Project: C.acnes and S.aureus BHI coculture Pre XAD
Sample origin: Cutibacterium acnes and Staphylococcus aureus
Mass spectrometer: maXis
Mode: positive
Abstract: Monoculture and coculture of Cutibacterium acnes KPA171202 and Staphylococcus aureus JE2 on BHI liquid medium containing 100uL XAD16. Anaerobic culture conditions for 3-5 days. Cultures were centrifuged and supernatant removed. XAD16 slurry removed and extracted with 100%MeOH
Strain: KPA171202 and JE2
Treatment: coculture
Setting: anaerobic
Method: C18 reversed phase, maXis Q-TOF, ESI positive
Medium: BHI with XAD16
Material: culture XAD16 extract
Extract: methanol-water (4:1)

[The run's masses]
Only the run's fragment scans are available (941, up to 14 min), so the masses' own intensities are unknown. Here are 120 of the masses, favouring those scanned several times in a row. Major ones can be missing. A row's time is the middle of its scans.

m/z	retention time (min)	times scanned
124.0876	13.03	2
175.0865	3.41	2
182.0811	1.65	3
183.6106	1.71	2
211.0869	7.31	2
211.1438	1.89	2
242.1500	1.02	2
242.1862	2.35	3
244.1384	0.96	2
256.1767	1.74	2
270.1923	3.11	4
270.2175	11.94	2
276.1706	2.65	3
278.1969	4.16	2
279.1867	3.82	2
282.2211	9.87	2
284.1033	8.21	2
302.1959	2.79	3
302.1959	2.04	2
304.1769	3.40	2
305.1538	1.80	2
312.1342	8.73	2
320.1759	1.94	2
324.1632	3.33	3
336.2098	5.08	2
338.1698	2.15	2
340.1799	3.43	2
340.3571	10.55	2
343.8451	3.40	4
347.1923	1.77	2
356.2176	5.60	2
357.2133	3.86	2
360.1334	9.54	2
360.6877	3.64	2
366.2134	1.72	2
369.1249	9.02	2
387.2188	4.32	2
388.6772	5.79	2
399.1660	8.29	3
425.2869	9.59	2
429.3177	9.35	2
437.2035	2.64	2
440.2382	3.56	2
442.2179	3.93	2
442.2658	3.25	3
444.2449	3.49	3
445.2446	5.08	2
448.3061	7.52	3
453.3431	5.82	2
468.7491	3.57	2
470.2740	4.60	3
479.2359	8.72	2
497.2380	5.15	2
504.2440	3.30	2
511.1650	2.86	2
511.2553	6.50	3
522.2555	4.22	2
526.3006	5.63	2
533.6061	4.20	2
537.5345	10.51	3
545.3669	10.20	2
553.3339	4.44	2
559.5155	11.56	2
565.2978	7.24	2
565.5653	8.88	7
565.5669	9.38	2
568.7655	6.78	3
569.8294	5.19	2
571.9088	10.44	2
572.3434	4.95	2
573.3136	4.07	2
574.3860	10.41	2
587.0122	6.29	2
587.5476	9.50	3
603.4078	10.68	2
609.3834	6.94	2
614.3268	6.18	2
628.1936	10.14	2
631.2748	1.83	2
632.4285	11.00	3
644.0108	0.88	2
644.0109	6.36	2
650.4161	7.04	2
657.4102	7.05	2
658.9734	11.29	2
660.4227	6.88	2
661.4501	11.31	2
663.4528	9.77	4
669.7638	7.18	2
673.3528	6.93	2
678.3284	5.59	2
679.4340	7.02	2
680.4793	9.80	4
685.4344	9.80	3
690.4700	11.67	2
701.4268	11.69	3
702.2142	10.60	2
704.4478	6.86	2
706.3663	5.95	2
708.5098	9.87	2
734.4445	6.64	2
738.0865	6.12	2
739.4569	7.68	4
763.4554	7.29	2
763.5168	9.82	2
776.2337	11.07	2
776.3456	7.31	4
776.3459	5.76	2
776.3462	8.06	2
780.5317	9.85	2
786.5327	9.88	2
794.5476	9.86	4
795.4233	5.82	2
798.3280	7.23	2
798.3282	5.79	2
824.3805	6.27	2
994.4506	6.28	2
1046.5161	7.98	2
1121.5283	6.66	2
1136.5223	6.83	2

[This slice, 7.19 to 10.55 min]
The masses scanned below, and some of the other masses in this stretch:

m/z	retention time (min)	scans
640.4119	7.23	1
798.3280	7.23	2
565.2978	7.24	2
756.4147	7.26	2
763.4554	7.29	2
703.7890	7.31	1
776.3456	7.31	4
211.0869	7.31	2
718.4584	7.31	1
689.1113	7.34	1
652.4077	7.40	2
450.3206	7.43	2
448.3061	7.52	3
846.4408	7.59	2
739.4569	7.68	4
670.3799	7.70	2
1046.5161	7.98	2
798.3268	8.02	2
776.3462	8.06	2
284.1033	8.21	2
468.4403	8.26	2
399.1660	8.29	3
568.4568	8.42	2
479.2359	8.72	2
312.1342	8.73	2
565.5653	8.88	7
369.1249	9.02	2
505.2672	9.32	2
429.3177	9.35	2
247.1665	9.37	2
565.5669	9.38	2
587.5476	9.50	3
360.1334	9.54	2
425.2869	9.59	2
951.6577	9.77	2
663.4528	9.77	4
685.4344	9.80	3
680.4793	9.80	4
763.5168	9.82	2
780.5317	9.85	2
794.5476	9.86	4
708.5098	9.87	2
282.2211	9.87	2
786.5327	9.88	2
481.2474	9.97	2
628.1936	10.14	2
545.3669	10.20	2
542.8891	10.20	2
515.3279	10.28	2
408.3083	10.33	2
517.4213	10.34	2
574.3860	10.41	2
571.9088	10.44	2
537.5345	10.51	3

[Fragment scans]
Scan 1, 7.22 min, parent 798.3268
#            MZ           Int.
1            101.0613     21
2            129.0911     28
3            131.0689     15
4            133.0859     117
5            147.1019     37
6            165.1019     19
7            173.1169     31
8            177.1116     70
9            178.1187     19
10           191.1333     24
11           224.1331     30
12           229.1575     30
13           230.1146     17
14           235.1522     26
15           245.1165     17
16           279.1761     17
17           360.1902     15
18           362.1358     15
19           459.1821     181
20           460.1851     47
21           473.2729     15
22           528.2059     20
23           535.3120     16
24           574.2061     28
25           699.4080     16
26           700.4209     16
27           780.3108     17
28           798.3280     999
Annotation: Likely formula C35H49N7O13 ([M+Na]+, ion C35H49N7NaO13+). Another ion of the same compound would help confirm this.
Assigned peaks:
129.0911 C7H13O2+
133.0859 C6H13O3+
147.1019 C7H15O3+
165.1019 C9H13N2O+
173.1169 C9H17O3+
178.1187 C6H16N3O3+
229.1575 C14H19N3+•
245.1165 C15H17O3+
798.3280 C35H49N7NaO13+ (precursor)

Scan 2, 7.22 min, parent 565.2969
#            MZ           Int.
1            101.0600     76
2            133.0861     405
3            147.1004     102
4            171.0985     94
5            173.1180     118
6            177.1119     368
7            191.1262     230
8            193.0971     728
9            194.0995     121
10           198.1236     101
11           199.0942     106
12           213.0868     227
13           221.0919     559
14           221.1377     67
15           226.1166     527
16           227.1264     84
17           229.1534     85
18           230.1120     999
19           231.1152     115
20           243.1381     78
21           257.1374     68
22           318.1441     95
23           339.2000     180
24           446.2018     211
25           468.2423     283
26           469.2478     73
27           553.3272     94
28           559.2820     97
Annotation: By mass alone: 133.0861 C6H13O3+, 101.0600 C5H9O2+. No confident formula. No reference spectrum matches.

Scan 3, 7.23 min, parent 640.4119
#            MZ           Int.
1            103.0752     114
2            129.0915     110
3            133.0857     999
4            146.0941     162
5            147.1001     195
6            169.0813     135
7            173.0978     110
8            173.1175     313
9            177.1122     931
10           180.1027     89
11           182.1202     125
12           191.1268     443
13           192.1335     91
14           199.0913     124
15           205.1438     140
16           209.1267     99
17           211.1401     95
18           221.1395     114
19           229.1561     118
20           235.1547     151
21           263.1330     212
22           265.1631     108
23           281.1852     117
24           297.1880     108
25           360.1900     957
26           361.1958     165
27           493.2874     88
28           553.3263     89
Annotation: By mass alone: 173.1175 C9H17O3+, 133.0857 C6H13O3+, 129.0915 C7H13O2+, 103.0752 C5H11O2+. No confident formula. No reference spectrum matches.

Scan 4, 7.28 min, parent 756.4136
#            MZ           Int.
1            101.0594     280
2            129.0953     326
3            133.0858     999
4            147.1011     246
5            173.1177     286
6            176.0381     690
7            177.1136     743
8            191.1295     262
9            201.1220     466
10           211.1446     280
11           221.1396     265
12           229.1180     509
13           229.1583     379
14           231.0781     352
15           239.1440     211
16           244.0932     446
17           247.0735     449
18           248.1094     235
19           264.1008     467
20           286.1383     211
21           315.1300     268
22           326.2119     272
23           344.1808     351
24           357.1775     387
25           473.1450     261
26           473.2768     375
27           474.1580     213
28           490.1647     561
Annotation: By mass alone: 173.1177 C9H17O3+, 133.0858 C6H13O3+. No confident formula. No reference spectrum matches.

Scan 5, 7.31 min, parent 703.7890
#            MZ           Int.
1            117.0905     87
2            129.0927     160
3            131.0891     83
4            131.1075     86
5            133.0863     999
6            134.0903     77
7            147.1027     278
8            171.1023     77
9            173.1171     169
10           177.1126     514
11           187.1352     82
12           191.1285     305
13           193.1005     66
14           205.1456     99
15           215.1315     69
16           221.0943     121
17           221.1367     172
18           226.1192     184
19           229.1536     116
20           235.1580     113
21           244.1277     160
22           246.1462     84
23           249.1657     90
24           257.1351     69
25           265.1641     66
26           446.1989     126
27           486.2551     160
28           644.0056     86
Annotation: By mass alone: 171.1023 C9H15O3+, 133.0863 C6H13O3+. No confident formula. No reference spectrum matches.

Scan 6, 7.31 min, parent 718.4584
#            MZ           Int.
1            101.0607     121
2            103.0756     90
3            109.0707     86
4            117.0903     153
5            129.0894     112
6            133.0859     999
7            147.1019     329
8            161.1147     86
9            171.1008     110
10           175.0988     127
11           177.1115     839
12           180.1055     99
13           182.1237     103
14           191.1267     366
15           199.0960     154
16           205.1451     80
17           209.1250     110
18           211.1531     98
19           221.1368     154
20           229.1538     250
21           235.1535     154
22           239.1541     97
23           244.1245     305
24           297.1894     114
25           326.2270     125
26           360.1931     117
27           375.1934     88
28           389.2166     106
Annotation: By mass alone: 147.1019 C7H15O3+, 133.0859 C6H13O3+, 103.0756 C5H11O2+. No confident formula. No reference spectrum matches.

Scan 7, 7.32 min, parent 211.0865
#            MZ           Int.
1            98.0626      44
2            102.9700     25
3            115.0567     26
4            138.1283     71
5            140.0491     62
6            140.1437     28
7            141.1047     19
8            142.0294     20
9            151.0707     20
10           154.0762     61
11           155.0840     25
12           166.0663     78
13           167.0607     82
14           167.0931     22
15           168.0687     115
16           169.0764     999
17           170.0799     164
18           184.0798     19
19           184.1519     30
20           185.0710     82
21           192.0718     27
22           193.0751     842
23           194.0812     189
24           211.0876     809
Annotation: Tentatively 1-acetyl beta carboline, CC(=O)c1nccc2c1[nH]c1ccccc12 (C13H10N2O, [M+H]+). This spectrum alone may not be enough to confirm it.
Ranked candidates for C13H10N2O [M+H]+:
0.62 1-acetyl beta carboline, CC(=O)c1nccc2c1[nH]c1ccccc12
0.38 not listed
Assigned peaks:
140.0491 C10H6N+ loss of C3H5NO
167.0607 C11H7N2+ loss of C2H4O
168.0687 C11H8N2+•
169.0764 C11H9N2+ loss of C2H2O
185.0710 C11H9N2O+ loss of C2H2
193.0751 C13H9N2+ loss of H2O
211.0876 C13H11N2O+ (precursor)

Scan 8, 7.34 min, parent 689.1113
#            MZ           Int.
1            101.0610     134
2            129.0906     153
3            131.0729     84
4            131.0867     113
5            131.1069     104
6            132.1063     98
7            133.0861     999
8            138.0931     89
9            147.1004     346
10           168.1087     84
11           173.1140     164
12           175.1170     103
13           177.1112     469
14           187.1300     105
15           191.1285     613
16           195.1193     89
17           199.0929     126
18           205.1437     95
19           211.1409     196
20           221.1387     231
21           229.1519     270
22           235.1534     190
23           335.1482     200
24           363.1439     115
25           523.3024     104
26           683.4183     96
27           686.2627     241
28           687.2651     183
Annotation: By mass alone: 133.0861 C6H13O3+, 131.1069 C7H15O2+. No confident formula. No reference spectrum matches.

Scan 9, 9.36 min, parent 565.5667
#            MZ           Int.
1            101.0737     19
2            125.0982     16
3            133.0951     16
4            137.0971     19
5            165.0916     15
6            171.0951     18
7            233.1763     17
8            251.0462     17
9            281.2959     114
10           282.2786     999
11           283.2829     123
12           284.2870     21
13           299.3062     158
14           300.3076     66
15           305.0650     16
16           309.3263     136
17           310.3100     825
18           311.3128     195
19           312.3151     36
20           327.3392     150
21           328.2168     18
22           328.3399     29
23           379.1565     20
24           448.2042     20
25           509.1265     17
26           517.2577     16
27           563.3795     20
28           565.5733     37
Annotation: Tentative composition C36H73N2O2+. This spectrum alone may not be enough to confirm it.
Ranked candidates for C36H72N2O2 [M+H]+:
0.11 N-[2-(hexadecanoylamino)ethyl]octadecanamide, CCCCCCCCCCCCCCCCCC(=O)NCCNC(=O)CCCCCCCCCCCCCCC
0.05 CCCCCCCCCCCCCCCC(=O)NCCN(CC)C(=O)CCCCCCCCCCCCCCC (in silico)
0.84 not listed
Assigned peaks:
281.2959 C18H37N2+
282.2786 C18H36NO+
299.3062 C18H39N2O+
309.3263 C20H41N2+
310.3100 C20H40NO+
565.5733 C36H73N2O2+ (precursor)

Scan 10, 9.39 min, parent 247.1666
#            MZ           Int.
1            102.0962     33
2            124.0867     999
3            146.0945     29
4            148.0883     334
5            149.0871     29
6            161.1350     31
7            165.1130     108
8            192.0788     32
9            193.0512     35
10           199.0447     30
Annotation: Tentative composition C12H19N6+. This scan alone may not settle the call.
Assigned peaks:
124.0867 C6H10N3+ loss of C6H9N3
165.1130 C8H13N4+ loss of C4H6N2

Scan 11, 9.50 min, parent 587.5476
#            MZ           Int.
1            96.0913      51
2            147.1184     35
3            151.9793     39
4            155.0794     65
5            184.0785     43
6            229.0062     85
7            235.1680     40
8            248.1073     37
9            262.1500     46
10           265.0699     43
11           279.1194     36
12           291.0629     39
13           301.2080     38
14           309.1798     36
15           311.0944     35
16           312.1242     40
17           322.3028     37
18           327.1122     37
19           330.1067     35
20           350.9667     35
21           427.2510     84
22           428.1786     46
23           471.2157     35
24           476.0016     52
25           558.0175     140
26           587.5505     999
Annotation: Composition C36H72N2NaO2+; not identified further. Another ion of the same compound would help confirm this.

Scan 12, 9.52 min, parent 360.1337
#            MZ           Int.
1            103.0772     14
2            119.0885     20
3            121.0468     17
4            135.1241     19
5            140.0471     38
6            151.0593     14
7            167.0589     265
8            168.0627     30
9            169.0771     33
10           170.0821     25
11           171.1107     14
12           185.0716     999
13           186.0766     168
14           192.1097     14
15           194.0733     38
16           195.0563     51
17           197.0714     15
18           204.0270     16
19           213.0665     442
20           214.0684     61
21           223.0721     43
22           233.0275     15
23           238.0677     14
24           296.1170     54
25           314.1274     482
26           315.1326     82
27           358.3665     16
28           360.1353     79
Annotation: Tentatively O=C(NC(Cc1ccccc1)C(=O)O)c1nccc2c1[nH]c1ccccc12 (C21H17N3O3, [M+H]+). This scan alone may not settle the call.
Ranked candidates for C21H17N3O3 [M+H]+:
0.69 O=C(NC(Cc1ccccc1)C(=O)O)c1nccc2c1[nH]c1ccccc12
0.06 O=C(NC(Cc1ccccc1)C(=O)O)c1cc2c(cn1)[nH]c1ccccc12
0.25 not listed
Assigned peaks:
185.0716 C11H9N2O+ loss of C10H9NO2
213.0665 C12H9N2O2+ loss of C9H9NO
296.1170 C20H14N3+ loss of CH2O2 + H2O
314.1274 C20H16N3O+ loss of CH2O2
360.1353 C21H18N3O3+ (precursor)

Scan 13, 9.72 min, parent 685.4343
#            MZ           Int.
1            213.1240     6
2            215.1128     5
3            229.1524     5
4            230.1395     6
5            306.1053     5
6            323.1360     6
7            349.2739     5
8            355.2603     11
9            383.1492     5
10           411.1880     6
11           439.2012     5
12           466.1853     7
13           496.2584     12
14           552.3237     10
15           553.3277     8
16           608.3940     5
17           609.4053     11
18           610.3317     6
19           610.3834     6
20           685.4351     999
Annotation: Tentative composition C42H63NaO4P+. Another ion of the same compound would help confirm this.

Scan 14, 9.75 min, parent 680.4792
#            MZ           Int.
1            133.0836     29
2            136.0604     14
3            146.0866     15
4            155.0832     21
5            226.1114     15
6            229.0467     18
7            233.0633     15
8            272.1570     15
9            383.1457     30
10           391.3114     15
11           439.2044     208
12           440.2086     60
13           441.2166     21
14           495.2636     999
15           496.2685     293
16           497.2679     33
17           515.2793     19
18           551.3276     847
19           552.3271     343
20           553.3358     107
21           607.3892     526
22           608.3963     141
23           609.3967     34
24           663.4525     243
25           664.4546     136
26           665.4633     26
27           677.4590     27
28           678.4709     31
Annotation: Tentative composition C42H67NO4P+.
Assigned peaks:
439.2044 C26H32O4P+
551.3276 C34H48O4P+ loss of C8H19N
607.3892 C38H56O4P+ loss of C4H11N
608.3963 C38H57O4P+•
663.4525 C42H64O4P+ loss of NH3

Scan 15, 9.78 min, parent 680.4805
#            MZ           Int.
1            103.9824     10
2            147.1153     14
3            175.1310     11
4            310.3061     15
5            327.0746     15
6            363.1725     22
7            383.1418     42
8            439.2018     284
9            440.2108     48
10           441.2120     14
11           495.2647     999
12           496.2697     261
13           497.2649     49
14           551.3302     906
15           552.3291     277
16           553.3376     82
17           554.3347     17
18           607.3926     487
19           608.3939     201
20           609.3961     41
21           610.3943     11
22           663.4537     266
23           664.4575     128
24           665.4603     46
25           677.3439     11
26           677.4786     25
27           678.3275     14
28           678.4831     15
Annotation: Tentatively Tris(2,4-di-tert-butylphenyl)phosphate, CC(C)(C)c1ccc(OP(=O)(Oc2ccc(C(C)(C)C)cc2C(C)(C)C)Oc2ccc(C(C)(C)C)cc2C(C)(C)C)c(C(C)(C)C)c1 (C42H63O4P, [M+NH4]+).
Ranked candidates for C42H63O4P [M+NH4]+:
0.67 Tris(2,4-di-tert-butylphenyl)phosphate, CC(C)(C)c1ccc(OP(=O)(Oc2ccc(C(C)(C)C)cc2C(C)(C)C)Oc2ccc(C(C)(C)C)cc2C(C)(C)C)c(C(C)(C)C)c1
0.33 not listed
Assigned peaks:
383.1418 C22H24O4P+
439.2018 C26H32O4P+
495.2647 C30H40O4P+ loss of C12H27N
551.3302 C34H48O4P+ loss of C8H19N
607.3926 C38H56O4P+ loss of C4H11N
663.4537 C42H64O4P+ loss of NH3

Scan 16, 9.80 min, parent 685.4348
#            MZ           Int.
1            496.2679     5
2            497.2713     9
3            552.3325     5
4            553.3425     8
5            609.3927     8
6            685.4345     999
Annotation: Comes out with scan 15, and together they fit one molecule, C42H63O4P, as [M+NH4]+ there and [M+Na]+ here. So this ion is probably C42H63NaO4P+.

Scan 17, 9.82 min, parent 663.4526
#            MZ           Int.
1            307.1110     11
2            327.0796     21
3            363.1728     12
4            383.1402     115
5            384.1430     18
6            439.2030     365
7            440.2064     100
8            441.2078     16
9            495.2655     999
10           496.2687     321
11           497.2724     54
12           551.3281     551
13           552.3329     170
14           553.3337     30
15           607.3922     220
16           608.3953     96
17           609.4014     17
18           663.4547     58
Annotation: Appears at about the same time as scan 15, and the two masses fit one molecule, C42H63O4P, as [M+NH4]+ there and [M+H]+ here. Level 2: Tris(2,4-di-tert-butylphenyl)phosphate | C42H63O4P | [M+H]+ | CC(C)(C)c1ccc(OP(=O)(Oc2ccc(C(C)(C)C)cc2C(C)(C)C)Oc2ccc(C(C)(C)C)cc2C(C)(C)C)c(C(C)(C)C)c1.
Assigned peaks:
383.1402 C22H24O4P+
439.2030 C26H32O4P+
495.2655 C30H40O4P+ loss of C12H24
551.3281 C34H48O4P+ loss of C8H16
607.3922 C38H56O4P+ loss of C4H8
663.4547 C42H64O4P+ (precursor)

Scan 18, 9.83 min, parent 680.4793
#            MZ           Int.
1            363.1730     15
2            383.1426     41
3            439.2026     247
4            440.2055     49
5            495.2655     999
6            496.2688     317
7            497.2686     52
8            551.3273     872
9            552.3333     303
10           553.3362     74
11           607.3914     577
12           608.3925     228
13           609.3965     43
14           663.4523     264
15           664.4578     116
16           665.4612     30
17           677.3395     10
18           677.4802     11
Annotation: Elutes with scan 17, and the two masses fit one molecule, C42H63O4P, as [M+H]+ there and [M+NH4]+ here. [M+NH4]+ of C42H63O4P, probably Tris(2,4-di-tert-butylphenyl)phosphate, CC(C)(C)c1ccc(OP(=O)(Oc2ccc(C(C)(C)C)cc2C(C)(C)C)Oc2ccc(C(C)(C)C)cc2C(C)(C)C)c(C(C)(C)C)c1.
Ranked candidates for C42H63O4P [M+NH4]+:
0.80 Tris(2,4-di-tert-butylphenyl)phosphate, CC(C)(C)c1ccc(OP(=O)(Oc2ccc(C(C)(C)C)cc2C(C)(C)C)Oc2ccc(C(C)(C)C)cc2C(C)(C)C)c(C(C)(C)C)c1
0.20 not listed
Assigned peaks:
439.2026 C26H32O4P+
495.2655 C30H40O4P+ loss of C12H27N
551.3273 C34H48O4P+ loss of C8H19N
607.3914 C38H56O4P+ loss of C4H11N
663.4523 C42H64O4P+ loss of NH3

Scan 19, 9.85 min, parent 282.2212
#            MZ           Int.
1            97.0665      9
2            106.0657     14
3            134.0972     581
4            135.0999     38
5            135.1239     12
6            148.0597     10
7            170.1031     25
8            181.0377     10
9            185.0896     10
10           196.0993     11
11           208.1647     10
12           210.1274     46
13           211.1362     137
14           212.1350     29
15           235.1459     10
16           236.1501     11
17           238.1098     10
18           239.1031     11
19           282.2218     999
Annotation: [M+H]+ of C20H27N; probably DBDPA, CC(C)(C)c1ccc(Nc2ccc(C(C)(C)C)cc2)cc1 or a near isomer. This scan alone may not settle the call.
Ranked candidates for C20H27N [M+H]+:
0.42 DBDPA, CC(C)(C)c1ccc(Nc2ccc(C(C)(C)C)cc2)cc1
0.20 N-phenyl-4-(2,4,4-trimethylpentan-2-yl)aniline, CC(C)(C)CC(C)(C)c1ccc(Nc2ccccc2)cc1
0.38 not listed
Assigned peaks:
134.0972 C9H12N+ loss of C11H16
210.1274 C15H16N+ loss of C5H12
211.1362 C15H17N+•
282.2218 C20H28N+ (precursor)

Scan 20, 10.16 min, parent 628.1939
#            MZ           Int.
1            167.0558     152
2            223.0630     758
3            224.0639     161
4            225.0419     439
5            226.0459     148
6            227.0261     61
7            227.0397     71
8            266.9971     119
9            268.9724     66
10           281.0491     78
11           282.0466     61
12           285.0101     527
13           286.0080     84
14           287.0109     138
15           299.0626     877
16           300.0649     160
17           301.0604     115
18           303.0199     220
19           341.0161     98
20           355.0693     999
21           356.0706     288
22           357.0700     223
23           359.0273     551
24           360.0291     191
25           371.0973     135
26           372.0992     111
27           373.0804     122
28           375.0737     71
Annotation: Reads as siloxane background ion.

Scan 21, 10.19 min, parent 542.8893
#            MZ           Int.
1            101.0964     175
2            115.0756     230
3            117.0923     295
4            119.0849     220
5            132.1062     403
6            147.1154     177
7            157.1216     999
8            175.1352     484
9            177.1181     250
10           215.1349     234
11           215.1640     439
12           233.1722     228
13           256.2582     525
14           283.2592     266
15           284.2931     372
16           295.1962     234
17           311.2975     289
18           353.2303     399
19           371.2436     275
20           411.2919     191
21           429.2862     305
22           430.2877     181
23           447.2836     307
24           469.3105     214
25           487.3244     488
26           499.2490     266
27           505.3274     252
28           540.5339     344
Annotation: By mass alone: 119.0849 C9H11+, 115.0756 C6H11O2+, 101.0964 C6H13O+. No confident formula. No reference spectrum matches.

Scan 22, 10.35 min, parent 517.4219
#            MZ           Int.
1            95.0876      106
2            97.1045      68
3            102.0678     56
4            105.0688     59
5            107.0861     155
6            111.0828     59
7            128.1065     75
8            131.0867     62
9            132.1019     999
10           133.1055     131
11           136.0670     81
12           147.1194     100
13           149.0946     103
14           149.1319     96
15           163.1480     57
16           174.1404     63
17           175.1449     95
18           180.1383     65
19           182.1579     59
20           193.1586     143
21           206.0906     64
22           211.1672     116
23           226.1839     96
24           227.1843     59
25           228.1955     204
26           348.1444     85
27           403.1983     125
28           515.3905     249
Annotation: By mass alone: 163.1480 C12H19+, 149.1319 C11H17+, 132.1019 C6H14NO2+, 107.0861 C8H11+. No confident formula. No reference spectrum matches.

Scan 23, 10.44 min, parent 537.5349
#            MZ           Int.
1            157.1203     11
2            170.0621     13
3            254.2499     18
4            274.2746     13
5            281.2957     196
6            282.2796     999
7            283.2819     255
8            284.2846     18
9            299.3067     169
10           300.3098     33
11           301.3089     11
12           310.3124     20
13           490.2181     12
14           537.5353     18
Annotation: Tentatively N-[2-(hexadecanoylamino)ethyl]hexadecanamide, CCCCCCCCCCCCCCCC(=O)NCCNC(=O)CCCCCCCCCCCCCCC or a related isomer (C34H68N2O2, [M+H]+).
Assigned peaks:
281.2957 C18H37N2+
282.2796 C18H36NO+
299.3067 C18H39N2O+
537.5353 C34H69N2O2+ (precursor)

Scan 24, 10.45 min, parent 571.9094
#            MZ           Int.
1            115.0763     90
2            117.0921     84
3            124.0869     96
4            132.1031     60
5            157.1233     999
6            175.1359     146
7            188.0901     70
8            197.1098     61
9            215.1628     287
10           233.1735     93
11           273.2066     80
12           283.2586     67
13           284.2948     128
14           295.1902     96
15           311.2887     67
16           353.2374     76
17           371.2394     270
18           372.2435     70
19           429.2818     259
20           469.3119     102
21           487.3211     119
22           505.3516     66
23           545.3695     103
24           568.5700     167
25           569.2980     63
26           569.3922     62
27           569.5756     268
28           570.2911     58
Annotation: By mass alone: 124.0869 C6H10N3+. No confident formula. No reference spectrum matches.

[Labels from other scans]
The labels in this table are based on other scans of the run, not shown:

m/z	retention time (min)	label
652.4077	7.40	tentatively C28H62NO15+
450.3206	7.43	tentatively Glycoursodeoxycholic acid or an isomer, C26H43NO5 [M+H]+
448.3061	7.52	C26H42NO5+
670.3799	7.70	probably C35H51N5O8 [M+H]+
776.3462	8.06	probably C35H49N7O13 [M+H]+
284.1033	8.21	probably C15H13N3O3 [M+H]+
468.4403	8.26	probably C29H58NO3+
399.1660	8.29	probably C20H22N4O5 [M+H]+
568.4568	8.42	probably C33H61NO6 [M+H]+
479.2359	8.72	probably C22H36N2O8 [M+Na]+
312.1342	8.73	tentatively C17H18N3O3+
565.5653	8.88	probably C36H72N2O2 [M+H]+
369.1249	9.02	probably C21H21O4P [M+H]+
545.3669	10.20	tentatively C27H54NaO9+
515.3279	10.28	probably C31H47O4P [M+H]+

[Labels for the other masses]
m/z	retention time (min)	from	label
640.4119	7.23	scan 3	not assigned
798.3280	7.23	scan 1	probably C35H49N7O13 [M+Na]+
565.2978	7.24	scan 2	not assigned
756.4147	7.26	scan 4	not assigned
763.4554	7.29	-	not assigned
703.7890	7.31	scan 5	not assigned
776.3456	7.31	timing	probably [M+H]+ of the molecule that gives 798.3280 (C35H49N7O13)
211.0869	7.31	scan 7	tentatively 1-acetyl beta carboline, C13H10N2O [M+H]+
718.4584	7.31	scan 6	not assigned
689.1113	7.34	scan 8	not assigned
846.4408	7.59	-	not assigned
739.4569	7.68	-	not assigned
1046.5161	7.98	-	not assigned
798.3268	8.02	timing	probably [M+Na]+ of the molecule that gives 776.3462 (C35H49N7O13)
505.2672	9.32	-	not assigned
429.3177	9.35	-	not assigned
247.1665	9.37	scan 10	tentatively C12H19N6+
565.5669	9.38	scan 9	tentatively C36H73N2O2+
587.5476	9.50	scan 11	probably C36H72N2NaO2+
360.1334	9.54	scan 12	tentatively O=C(NC(Cc1ccccc1)C(=O)O)c1nccc2c1[nH]c1ccccc12, C21H17N3O3 [M+H]+
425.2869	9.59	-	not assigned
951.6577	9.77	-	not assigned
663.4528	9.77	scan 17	putatively Tris(2,4-di-tert-butylphenyl)phosphate, C42H63O4P [M+H]+, usually a lab contaminant
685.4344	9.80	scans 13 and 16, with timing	probably [M+Na]+ of the molecule that gives 663.4528 (putatively Tris(2,4-di-tert-butylphenyl)phosphate), usually a lab contaminant
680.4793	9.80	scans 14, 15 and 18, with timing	probably [M+NH4]+ of the molecule that gives 663.4528 (putatively Tris(2,4-di-tert-butylphenyl)phosphate), usually a lab contaminant
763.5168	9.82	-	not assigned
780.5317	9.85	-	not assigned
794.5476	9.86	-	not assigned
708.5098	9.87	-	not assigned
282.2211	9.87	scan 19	likely DBDPA or an isomer, C20H27N [M+H]+, usually a lab contaminant
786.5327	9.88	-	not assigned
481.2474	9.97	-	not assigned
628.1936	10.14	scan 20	probably a siloxane background ion
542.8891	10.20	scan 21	not assigned
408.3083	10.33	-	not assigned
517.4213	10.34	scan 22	not assigned
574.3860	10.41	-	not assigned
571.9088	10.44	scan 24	not assigned
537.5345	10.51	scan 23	tentatively N-[2-(hexadecanoylamino)ethyl]hexadecanamide or an isomer, C34H68N2O2 [M+H]+, usually a lab contaminant

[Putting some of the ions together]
- At 7.23 min, 2 masses probably come from one molecule, C35H49N7O13: 798.3280 [M+Na]+ and 776.3456 [M+H]+.
- At 8.06 min, 2 masses probably come from one molecule, C35H49N7O13: 776.3462 [M+H]+ and 798.3268 [M+Na]+.
- At 9.77 min, 3 masses probably come from one molecule, putatively Tris(2,4-di-tert-butylphenyl)phosphate (C42H63O4P), usually a lab contaminant: 663.4528 [M+H]+, 685.4344 [M+Na]+ and 680.4793 [M+NH4]+.